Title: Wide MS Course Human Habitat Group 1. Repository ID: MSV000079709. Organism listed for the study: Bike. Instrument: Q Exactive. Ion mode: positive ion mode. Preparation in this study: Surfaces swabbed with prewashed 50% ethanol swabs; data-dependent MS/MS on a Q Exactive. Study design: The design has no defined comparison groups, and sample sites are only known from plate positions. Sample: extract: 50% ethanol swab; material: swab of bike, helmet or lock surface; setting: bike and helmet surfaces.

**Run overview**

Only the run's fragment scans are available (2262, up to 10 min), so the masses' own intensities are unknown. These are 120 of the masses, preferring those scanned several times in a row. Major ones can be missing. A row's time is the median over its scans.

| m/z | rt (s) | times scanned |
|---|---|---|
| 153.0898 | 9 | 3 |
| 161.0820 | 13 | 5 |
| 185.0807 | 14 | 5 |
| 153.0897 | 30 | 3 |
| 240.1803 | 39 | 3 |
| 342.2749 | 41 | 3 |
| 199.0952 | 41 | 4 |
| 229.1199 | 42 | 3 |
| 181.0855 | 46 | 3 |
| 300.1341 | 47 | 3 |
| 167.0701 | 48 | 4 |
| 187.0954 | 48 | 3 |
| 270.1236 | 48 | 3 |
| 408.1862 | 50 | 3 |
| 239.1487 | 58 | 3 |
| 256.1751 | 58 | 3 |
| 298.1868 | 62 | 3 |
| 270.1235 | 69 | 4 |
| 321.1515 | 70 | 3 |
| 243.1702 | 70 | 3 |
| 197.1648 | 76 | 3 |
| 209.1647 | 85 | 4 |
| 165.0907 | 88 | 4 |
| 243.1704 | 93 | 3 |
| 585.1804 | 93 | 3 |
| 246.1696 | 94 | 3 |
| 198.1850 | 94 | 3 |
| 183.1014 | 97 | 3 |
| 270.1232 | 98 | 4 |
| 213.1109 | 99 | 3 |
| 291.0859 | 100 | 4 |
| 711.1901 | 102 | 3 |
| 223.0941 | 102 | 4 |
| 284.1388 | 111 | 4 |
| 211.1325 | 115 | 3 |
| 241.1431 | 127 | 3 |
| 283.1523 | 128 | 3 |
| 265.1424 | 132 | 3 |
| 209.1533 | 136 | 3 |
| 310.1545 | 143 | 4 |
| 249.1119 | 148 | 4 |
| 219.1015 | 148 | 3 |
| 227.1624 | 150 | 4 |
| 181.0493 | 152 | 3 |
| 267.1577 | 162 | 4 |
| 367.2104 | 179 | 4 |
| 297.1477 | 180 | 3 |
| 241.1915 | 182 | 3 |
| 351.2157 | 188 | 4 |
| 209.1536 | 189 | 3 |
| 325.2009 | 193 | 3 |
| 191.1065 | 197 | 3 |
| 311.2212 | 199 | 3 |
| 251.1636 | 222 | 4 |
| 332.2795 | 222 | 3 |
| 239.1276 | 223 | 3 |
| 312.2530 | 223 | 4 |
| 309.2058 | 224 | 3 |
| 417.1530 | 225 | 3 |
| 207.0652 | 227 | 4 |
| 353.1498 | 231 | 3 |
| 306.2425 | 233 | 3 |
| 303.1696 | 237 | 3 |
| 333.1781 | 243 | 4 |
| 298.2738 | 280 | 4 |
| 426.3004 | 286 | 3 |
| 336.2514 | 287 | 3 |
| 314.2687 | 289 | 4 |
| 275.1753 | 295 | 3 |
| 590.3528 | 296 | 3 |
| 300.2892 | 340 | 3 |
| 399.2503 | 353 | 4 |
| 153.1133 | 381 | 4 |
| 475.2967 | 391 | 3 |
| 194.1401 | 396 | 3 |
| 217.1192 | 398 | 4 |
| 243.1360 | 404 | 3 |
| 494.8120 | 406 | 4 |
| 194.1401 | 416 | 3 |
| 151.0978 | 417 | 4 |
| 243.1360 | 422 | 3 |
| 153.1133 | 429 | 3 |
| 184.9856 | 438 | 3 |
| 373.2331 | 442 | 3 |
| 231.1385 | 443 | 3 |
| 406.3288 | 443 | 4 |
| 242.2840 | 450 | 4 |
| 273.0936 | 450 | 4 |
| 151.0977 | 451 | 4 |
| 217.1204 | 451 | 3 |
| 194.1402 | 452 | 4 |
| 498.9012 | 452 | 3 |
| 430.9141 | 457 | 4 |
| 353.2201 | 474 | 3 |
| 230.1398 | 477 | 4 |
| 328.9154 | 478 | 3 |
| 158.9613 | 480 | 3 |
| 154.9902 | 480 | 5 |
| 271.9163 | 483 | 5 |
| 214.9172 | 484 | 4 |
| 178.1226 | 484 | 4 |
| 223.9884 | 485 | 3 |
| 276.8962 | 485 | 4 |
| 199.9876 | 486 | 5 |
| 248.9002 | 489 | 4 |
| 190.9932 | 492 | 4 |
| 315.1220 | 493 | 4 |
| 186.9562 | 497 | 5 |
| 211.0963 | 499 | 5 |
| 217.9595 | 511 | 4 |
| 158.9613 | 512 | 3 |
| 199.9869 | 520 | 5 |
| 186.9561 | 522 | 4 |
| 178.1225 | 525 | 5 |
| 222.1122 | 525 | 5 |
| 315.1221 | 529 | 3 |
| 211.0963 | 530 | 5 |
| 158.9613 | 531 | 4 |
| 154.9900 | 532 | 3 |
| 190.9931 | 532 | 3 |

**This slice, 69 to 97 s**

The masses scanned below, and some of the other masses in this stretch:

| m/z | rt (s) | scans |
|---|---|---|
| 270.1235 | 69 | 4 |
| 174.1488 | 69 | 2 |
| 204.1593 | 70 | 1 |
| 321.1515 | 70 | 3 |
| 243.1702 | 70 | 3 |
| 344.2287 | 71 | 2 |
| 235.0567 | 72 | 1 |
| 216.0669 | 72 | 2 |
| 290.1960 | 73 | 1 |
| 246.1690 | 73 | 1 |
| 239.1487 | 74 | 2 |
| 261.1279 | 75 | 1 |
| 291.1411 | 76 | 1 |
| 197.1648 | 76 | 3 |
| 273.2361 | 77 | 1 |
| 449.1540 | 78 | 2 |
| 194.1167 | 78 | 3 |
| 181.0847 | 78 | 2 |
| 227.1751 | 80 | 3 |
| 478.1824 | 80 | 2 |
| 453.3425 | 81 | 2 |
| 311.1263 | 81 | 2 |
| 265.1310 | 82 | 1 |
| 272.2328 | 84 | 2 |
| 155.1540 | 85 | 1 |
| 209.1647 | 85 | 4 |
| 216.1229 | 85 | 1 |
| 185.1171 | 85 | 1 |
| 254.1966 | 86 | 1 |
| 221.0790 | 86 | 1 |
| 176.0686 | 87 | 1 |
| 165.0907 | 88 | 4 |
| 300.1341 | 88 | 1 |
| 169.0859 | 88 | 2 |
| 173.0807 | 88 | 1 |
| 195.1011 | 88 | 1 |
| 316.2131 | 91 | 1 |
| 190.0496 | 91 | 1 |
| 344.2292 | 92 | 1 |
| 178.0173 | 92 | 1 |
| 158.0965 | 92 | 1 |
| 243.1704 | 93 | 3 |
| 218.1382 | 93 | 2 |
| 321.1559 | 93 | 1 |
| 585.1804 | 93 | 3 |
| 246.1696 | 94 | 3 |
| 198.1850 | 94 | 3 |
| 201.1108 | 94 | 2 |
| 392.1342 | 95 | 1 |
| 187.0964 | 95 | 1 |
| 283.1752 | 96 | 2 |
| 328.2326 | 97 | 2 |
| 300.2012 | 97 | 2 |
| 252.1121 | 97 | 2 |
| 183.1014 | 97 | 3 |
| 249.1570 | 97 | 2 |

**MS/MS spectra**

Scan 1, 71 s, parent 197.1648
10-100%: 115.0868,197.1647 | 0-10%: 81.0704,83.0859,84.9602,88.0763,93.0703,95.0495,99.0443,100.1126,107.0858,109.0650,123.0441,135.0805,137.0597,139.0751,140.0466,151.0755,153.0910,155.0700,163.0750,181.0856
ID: C11H21N2O+; most likely C11H20N2O as [M+H]+. No structure assigned. (p = 0.82).
Peaks:
  197.1647 = precursor
  115.0868 = C5H11N2O+ (C6H10 lost)
  109.0650 = C7H9O+ (C4H12N2 lost)
  107.0858 = C8H11+ (C3H10N2O lost)
  100.1126 = C6H14N+ (C5H7NO lost)
  95.0495 = C6H7O+ (C5H14N2 lost)
  93.0703 = C7H9+ (C4H12N2O lost)
  88.0763 = C4H10NO+ (C7H11N lost)
  83.0859 = C6H11+ (C5H10N2O lost)
  81.0704 = C6H9+ (C5H12N2O lost)

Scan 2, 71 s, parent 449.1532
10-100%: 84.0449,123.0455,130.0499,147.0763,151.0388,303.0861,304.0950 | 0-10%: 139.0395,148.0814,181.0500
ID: C21H25N2O9+; most likely C21H24N2O9 as [M+H]+. No structure assigned. (p = 0.88).
Structure candidates for C21H24N2O9 [M+H]+, most likely first:
  NC(=O)CCC(NCc1c(O)cc(O)c2c1OC(c1ccc(O)c(O)c1)C(O)C2)C(=O)O (in silico) (0.15)
  other (0.85)
Peaks:
  304.0950 = C16H16O6+•
  303.0861 = C16H15O6+ (C5H10N2O3 lost)
  181.0500 = C9H9O4+
  151.0388 = C8H7O3+
  147.0763 = C5H11N2O3+
  139.0395 = C7H7O3+
  130.0499 = C5H8NO3+
  84.0449 = C4H6NO+

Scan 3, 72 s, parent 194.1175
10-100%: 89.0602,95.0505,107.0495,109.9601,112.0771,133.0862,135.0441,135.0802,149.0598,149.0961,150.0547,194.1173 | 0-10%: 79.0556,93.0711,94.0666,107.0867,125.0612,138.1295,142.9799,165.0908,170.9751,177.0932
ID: C11H16NO2+; most likely C11H15NO2 as [M+H]+. No structure assigned.

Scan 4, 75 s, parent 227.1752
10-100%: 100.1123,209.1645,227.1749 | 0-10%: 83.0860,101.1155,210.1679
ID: Ion formula C12H23N2O2+; adduct and structure open. (p = 1.00).
Peaks:
  227.1749 = precursor
  209.1645 = C12H21N2O+ (H2O lost)
  100.1123 = C6H14N+ (C6H9NO2 lost)
  83.0860 = C6H11+ (C6H12N2O2 lost)

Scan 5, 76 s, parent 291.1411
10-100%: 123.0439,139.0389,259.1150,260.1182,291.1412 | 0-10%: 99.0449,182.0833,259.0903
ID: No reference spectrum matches. No confident formula. Neutral losses: CH4O to 259.1150. Fragments with one fitting formula: 123.0439 C7H7O2+.

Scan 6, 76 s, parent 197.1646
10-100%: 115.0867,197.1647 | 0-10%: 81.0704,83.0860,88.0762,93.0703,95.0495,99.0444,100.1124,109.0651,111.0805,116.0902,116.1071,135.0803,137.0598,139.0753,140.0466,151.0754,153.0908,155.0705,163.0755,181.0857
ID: C11H21N2O+; most likely C11H20N2O as [M+H]+. No structure assigned. (p = 0.82).
Peaks:
  197.1647 = precursor
  116.1071 = C6H14NO+ (C5H7N lost)
  115.0867 = C5H11N2O+ (C6H10 lost)
  111.0805 = C7H11O+ (C4H10N2 lost)
  109.0651 = C7H9O+ (C4H12N2 lost)
  100.1124 = C6H14N+ (C5H7NO lost)
  95.0495 = C6H7O+ (C5H14N2 lost)
  93.0703 = C7H9+ (C4H12N2O lost)
  88.0762 = C4H10NO+ (C7H11N lost)
  83.0860 = C6H11+ (C5H10N2O lost)
  81.0704 = C6H9+ (C5H12N2O lost)

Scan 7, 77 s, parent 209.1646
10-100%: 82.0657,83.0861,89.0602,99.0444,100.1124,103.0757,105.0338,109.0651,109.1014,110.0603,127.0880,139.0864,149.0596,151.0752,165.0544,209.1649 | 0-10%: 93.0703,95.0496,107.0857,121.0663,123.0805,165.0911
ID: Tentative composition C12H21N2O+. (p = 0.76).
Peaks:
  209.1649 = precursor
  139.0864 = C7H11N2O+ (C5H10 lost)
  123.0805 = C8H11O+ (C4H10N2 lost)
  110.0603 = C6H8NO+ (C6H13N lost)
  109.1014 = C8H13+ (C4H8N2O lost)
  109.0651 = C7H9O+ (C5H12N2 lost)
  107.0857 = C8H11+ (C4H10N2O lost)
  105.0338 = C7H5O+
  100.1124 = C6H14N+ (C6H7NO lost)
  95.0496 = C6H7O+ (C6H14N2 lost)
  93.0703 = C7H9+ (C5H12N2O lost)
  83.0861 = C6H11+ (C6H10N2O lost)
  82.0657 = C5H8N+ (C7H13NO lost)

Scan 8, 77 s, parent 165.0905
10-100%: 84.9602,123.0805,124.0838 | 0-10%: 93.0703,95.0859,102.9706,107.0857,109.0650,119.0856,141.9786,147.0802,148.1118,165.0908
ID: C10H13O2+; most likely C10H12O2 as [M+H]+. No structure assigned. (p = 0.83).
Peaks:
  165.0908 = precursor
  147.0802 = C10H11O+ (H2O lost)
  123.0805 = C8H11O+ (C2H2O lost)
  119.0856 = C9H11+ (CH2O2 lost)
  109.0650 = C7H9O+ (C3H4O lost)
  107.0857 = C8H11+ (C2H2O2 lost)
  95.0859 = C7H11+ (C3H2O2 lost)
  93.0703 = C7H9+ (C3H4O2 lost)

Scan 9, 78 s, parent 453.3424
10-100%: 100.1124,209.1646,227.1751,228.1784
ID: Ion formula C24H45N4O4+; adduct and structure open. (p = 0.91).
Peaks:
  227.1751 = C12H23N2O2+
  209.1646 = C12H21N2O+
  100.1124 = C6H14N+

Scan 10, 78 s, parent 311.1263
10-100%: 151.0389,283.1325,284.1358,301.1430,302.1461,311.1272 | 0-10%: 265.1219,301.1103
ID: Tentative composition C19H19O4+. Possibly formed in the source.

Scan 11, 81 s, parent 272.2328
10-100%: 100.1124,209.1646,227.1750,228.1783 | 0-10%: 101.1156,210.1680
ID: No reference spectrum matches. Formula candidates: C14H30N3O2+, score 0.75. Top candidate: [M+H]+ of C14H29N3O2. Under C14H30N3O2+: fragment formulas: 227.1750 C12H23N2O2+, 209.1646 C12H21N2O+, 100.1124 C6H14N+. Neutral losses: C2H7N to 227.1750.

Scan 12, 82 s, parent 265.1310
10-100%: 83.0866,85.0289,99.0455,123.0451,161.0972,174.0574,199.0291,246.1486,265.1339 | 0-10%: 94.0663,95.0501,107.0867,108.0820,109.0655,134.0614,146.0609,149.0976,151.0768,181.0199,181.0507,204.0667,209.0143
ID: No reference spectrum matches. No confident formula. Fragments with one fitting formula: 109.0655 C7H9O+, 85.0289 C4H5O2+.

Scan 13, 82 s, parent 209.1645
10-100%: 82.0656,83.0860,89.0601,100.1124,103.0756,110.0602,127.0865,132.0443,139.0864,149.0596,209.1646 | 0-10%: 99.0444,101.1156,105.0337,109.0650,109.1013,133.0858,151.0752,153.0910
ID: Tentative composition C12H21N2O+. (p = 0.79).
Peaks:
  209.1646 = precursor
  139.0864 = C7H11N2O+ (C5H10 lost)
  127.0865 = C6H11N2O+ (C6H10 lost)
  110.0602 = C6H8NO+ (C6H13N lost)
  109.1013 = C8H13+ (C4H8N2O lost)
  109.0650 = C7H9O+ (C5H12N2 lost)
  105.0337 = C7H5O+
  100.1124 = C6H14N+ (C6H7NO lost)
  83.0860 = C6H11+ (C6H10N2O lost)
  82.0656 = C5H8N+ (C7H13NO lost)

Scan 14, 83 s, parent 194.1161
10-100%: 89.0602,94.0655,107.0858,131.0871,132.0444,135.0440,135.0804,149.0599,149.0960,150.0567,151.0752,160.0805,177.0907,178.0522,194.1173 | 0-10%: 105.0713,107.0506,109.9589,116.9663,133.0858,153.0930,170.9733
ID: C11H16NO2+; most likely C11H15NO2 as [M+H]+. No structure assigned. (p = 0.91).
Peaks:
  194.1173 = precursor
  177.0907 = C11H13O2+ (NH3 lost)
  151.0752 = C9H11O2+ (C2H5N lost)
  149.0960 = C10H13O+ (CH3NO lost)
  149.0599 = C9H9O2+ (C2H7N lost)
  135.0804 = C9H11O+ (C2H5NO lost)
  135.0440 = C8H7O2+ (C3H9N lost)
  132.0444 = C8H6NO+
  107.0858 = C8H11+ (C3H5NO2 lost)
  94.0655 = C6H8N+ (C5H8O2 lost)

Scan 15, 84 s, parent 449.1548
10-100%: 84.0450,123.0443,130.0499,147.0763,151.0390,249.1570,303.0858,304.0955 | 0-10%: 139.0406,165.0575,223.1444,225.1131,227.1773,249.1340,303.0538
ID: C21H25N2O9+; most likely C21H24N2O9 as [M+H]+. No structure assigned. (p = 0.86).
Structure candidates for C21H24N2O9 [M+H]+, most likely first:
  NC(=O)CCC(NCc1c(O)cc(O)c2c1OC(c1ccc(O)c(O)c1)C(O)C2)C(=O)O (in silico) (0.15)
  other (0.85)
Peaks:
  304.0955 = C19H14NO3+
  303.0858 = C16H15O6+ (C5H10N2O3 lost)
  225.1131 = C12H17O4+
  223.1444 = C12H19N2O2+
  151.0390 = C8H7O3+
  147.0763 = C5H11N2O3+
  130.0499 = C5H8NO3+
  123.0443 = C7H7O2+
  84.0450 = C4H6NO+

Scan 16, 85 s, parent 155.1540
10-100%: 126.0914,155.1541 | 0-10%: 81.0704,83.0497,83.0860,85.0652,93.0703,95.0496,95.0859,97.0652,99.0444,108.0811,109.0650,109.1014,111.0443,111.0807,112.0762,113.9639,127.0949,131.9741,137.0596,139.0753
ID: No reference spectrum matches. No confident formula. Fragments with one fitting formula: 109.1014 C8H13+, 95.0859 C7H11+, 83.0860 C6H11+, 81.0704 C6H9+.

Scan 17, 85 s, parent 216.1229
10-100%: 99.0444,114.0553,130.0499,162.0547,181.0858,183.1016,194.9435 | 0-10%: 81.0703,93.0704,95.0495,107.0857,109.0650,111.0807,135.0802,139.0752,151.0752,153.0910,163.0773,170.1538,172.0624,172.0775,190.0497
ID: Ion formula C10H18NO4+; adduct and structure open. (p = 0.99).
Peaks:
  181.0858 = C10H13O3+ (H2O + NH3 lost)
  153.0910 = C9H13O2+ (CH5NO2 lost)
  151.0752 = C9H11O2+
  139.0752 = C8H11O2+ (C2H7NO2 lost)
  135.0802 = C9H11O+
  111.0807 = C7H11O+ (C3H7NO3 lost)
  109.0650 = C7H9O+ (C3H9NO3 lost)
  107.0857 = C8H11+ (C2H7NO4 lost)
  99.0444 = C5H7O2+ (C5H11NO2 lost)
  95.0495 = C6H7O+ (C4H11NO3 lost)
  93.0704 = C7H9+ (C3H9NO4 lost)
  81.0703 = C6H9+ (C4H9NO4 lost)

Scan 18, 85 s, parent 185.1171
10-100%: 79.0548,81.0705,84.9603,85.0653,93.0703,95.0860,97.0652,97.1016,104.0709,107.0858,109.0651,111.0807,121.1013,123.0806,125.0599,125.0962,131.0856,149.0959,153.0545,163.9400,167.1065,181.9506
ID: C10H17O3+; most likely C10H16O3 as [M+H]+. No structure assigned. (p = 0.91).
Structure candidates for C10H16O3 [M+H]+, most likely first:
  3-isopropenyl-6-oxoheptanoic acid, C=C(C)C(CCC(C)=O)CC(=O)O (0.14)
  other (0.86)
Peaks:
  167.1065 = C10H15O2+ (H2O lost)
  149.0959 = C10H13O+ (2 H2O lost)
  131.0856 = C10H11+ (3 H2O lost)
  125.0962 = C8H13O+ (C2H4O2 lost)
  125.0599 = C7H9O2+ (C3H8O lost)
  123.0806 = C8H11O+ (C2H6O2 lost)
  121.1013 = C9H13+ (CH2O2 + H2O lost)
  111.0807 = C7H11O+ (C3H6O2 lost)
  109.0651 = C7H9O+ (C3H8O2 lost)
  107.0858 = C8H11+ (C2H6O3 lost)
  97.1016 = C7H13+ (C3H4O3 lost)
  97.0652 = C6H9O+ (C4H8O2 lost)
  95.0860 = C7H11+ (C3H6O3 lost)
  93.0703 = C7H9+ (C3H8O3 lost)
  85.0653 = C5H9O+ (C5H8O2 lost)
  81.0705 = C6H9+ (C4H8O3 lost)
  79.0548 = C6H7+ (C4H10O3 lost)

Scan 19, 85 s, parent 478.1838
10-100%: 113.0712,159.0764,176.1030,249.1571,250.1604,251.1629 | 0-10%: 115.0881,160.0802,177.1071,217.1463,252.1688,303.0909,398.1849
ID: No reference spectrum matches. No confident formula. Fragments with one fitting formula: 159.0764 C6H11N2O3+, 113.0712 C5H9N2O+.

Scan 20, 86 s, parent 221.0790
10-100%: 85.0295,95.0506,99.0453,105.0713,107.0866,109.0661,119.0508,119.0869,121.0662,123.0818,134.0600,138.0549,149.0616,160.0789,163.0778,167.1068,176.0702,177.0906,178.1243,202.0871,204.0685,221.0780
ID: Tentative composition C10H14NaO4+. A better scan would help confirm this.

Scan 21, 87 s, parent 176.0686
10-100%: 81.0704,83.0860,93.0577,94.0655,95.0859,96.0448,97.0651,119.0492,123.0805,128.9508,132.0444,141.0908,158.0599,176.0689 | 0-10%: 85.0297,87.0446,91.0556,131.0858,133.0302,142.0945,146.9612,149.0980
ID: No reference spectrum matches. No confident formula. Fragments with one fitting formula: 123.0805 C8H11O+, 97.0651 C6H9O+, 96.0448 C5H6NO+, 95.0859 C7H11+, 94.0655 C6H8N+, 87.0446 C4H7O2+, 83.0860 C6H11+, 81.0704 C6H9+.

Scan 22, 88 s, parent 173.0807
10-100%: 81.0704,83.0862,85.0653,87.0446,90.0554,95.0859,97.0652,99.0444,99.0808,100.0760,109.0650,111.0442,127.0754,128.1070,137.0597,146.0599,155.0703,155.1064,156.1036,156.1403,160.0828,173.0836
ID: Ion formula C8H13O4+; adduct and structure open. (p = 0.96).
Peaks:
  155.0703 = C8H11O3+ (H2O lost)
  137.0597 = C8H9O2+ (2 H2O lost)
  127.0754 = C7H11O2+ (CH2O2 lost)
  111.0442 = C6H7O2+ (C2H6O2 lost)
  109.0650 = C7H9O+ (CH2O2 + H2O lost)
  99.0808 = C6H11O+ (C2H2O3 lost)
  99.0444 = C5H7O2+ (C3H6O2 lost)
  97.0652 = C6H9O+ (C2H4O3 lost)
  95.0859 = C7H11+ (CH2O4 lost)
  87.0446 = C4H7O2+ (C4H6O2 lost)
  85.0653 = C5H9O+ (C3H4O3 lost)
  83.0862 = C6H11+ (C2H2O4 lost)
  81.0704 = C6H9+ (C2H4O4 lost)

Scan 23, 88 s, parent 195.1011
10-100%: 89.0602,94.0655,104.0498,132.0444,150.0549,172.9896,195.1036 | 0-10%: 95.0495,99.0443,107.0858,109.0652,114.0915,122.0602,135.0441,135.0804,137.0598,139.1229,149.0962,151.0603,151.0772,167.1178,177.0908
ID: C11H15O3+; most likely C11H14O3 as [M+H]+. No structure assigned. Much of the strong signal is not assigned to this ion.

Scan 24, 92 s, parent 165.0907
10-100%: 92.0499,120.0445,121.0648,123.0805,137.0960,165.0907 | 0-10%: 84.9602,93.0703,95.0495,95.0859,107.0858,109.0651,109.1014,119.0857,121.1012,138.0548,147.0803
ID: C10H13O2+; most likely C10H12O2 as [M+H]+. No structure assigned. Much of the strong signal is not assigned to this ion.

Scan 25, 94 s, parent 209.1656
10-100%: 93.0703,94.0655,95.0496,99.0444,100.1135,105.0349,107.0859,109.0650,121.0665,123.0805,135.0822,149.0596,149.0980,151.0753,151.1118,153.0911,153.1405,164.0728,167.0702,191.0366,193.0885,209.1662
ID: Tentative composition C12H21N2O+. A better scan would help confirm this. Much of the strong signal is not assigned to this ion.

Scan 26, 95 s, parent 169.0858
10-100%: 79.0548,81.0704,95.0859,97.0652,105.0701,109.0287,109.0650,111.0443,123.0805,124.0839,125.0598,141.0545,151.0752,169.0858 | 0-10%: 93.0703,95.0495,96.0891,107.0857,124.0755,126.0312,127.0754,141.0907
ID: Ion formula C9H13O3+; adduct and structure open. (p = 1.00).
Peaks:
  169.0858 = precursor
  151.0752 = C9H11O2+ (H2O lost)
  141.0907 = C8H13O2+ (CO lost)
  141.0545 = C7H9O3+ (C2H4 lost)
  127.0754 = C7H11O2+ (C2H2O lost)
  125.0598 = C7H9O2+ (C2H4O lost)
  123.0805 = C8H11O+ (CH2O2 lost)
  111.0443 = C6H7O2+ (C3H6O lost)
  109.0650 = C7H9O+ (C2H4O2 lost)
  109.0287 = C6H5O2+ (C3H8O lost)
  107.0857 = C8H11+ (CH2O3 lost)
  105.0701 = C8H9+ (CH2O2 + H2O lost)
  97.0652 = C6H9O+ (C3H4O2 lost)
  95.0859 = C7H11+ (C2H2O3 lost)
  95.0495 = C6H7O+ (C3H6O2 lost)
  93.0703 = C7H9+ (C2H4O3 lost)
  81.0704 = C6H9+ (C3H4O3 lost)
  79.0548 = C6H7+ (C3H6O3 lost)

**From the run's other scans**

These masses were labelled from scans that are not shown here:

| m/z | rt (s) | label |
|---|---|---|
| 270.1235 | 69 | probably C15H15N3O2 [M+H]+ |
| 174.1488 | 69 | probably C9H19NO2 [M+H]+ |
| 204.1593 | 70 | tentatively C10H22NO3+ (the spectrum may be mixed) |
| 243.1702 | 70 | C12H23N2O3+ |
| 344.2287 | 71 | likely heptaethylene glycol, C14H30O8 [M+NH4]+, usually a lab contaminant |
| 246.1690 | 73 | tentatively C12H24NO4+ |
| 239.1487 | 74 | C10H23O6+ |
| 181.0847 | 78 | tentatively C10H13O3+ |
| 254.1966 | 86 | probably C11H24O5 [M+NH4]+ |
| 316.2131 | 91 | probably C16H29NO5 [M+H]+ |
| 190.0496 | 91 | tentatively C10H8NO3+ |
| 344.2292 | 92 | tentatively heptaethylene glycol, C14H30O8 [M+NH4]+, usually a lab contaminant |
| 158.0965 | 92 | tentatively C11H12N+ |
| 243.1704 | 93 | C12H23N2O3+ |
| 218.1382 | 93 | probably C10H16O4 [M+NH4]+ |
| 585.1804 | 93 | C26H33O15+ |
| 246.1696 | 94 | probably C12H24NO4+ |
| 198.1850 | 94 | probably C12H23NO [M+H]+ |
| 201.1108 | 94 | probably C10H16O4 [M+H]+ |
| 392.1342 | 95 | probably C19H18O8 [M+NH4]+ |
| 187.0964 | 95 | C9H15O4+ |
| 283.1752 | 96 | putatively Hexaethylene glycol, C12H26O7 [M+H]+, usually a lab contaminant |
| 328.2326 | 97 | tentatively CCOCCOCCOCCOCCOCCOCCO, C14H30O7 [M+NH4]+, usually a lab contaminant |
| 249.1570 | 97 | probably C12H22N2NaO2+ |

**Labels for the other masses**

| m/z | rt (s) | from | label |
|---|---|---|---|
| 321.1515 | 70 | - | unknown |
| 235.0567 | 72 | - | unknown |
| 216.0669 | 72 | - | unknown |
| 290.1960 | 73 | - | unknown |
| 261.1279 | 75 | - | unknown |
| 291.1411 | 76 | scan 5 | unknown |
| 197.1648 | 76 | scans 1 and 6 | probably C11H20N2O [M+H]+ |
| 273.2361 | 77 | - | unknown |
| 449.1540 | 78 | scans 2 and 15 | probably C21H24N2O9 [M+H]+ |
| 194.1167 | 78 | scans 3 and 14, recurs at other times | probably C11H15NO2 [M+H]+ (perhaps background, or a peak's tail) |
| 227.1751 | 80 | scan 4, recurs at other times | C12H23N2O2+ (perhaps background, or a peak's tail) |
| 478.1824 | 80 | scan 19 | unknown |
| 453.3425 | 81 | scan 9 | C24H45N4O4+ |
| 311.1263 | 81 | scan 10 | tentatively C19H19O4+ |
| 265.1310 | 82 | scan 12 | unknown |
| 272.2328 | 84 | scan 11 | unknown |
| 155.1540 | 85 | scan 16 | unknown |
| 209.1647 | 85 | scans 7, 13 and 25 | tentatively C12H21N2O+ |
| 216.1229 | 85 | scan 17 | C10H18NO4+ |
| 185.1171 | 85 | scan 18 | probably C10H16O3 [M+H]+ |
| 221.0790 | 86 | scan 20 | tentatively C10H14NaO4+ |
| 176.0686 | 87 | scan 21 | unknown |
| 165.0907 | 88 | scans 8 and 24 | probably C10H12O2 [M+H]+ |
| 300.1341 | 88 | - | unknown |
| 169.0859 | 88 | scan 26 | C9H13O3+ |
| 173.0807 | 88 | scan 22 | C8H13O4+ |
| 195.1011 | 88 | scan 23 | probably C11H14O3 [M+H]+ (the spectrum may be mixed) |
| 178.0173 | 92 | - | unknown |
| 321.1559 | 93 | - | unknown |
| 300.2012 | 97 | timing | probably [M+NH4]+ of the molecule that gives 283.1752 (putatively Hexaethylene glycol), usually a lab contaminant |
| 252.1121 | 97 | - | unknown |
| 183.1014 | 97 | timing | probably [M+H-H2O]+ of the molecule that gives 218.1382 (C10H16O4) |

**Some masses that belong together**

- At 93 s, 2 masses probably come from one molecule, C10H16O4: 218.1382 [M+NH4]+ and 183.1014 [M+H-H2O]+.
- At 96 s, 2 masses probably come from one molecule, putatively Hexaethylene glycol (C12H26O7), usually a lab contaminant: 283.1752 [M+H]+ and 300.2012 [M+NH4]+.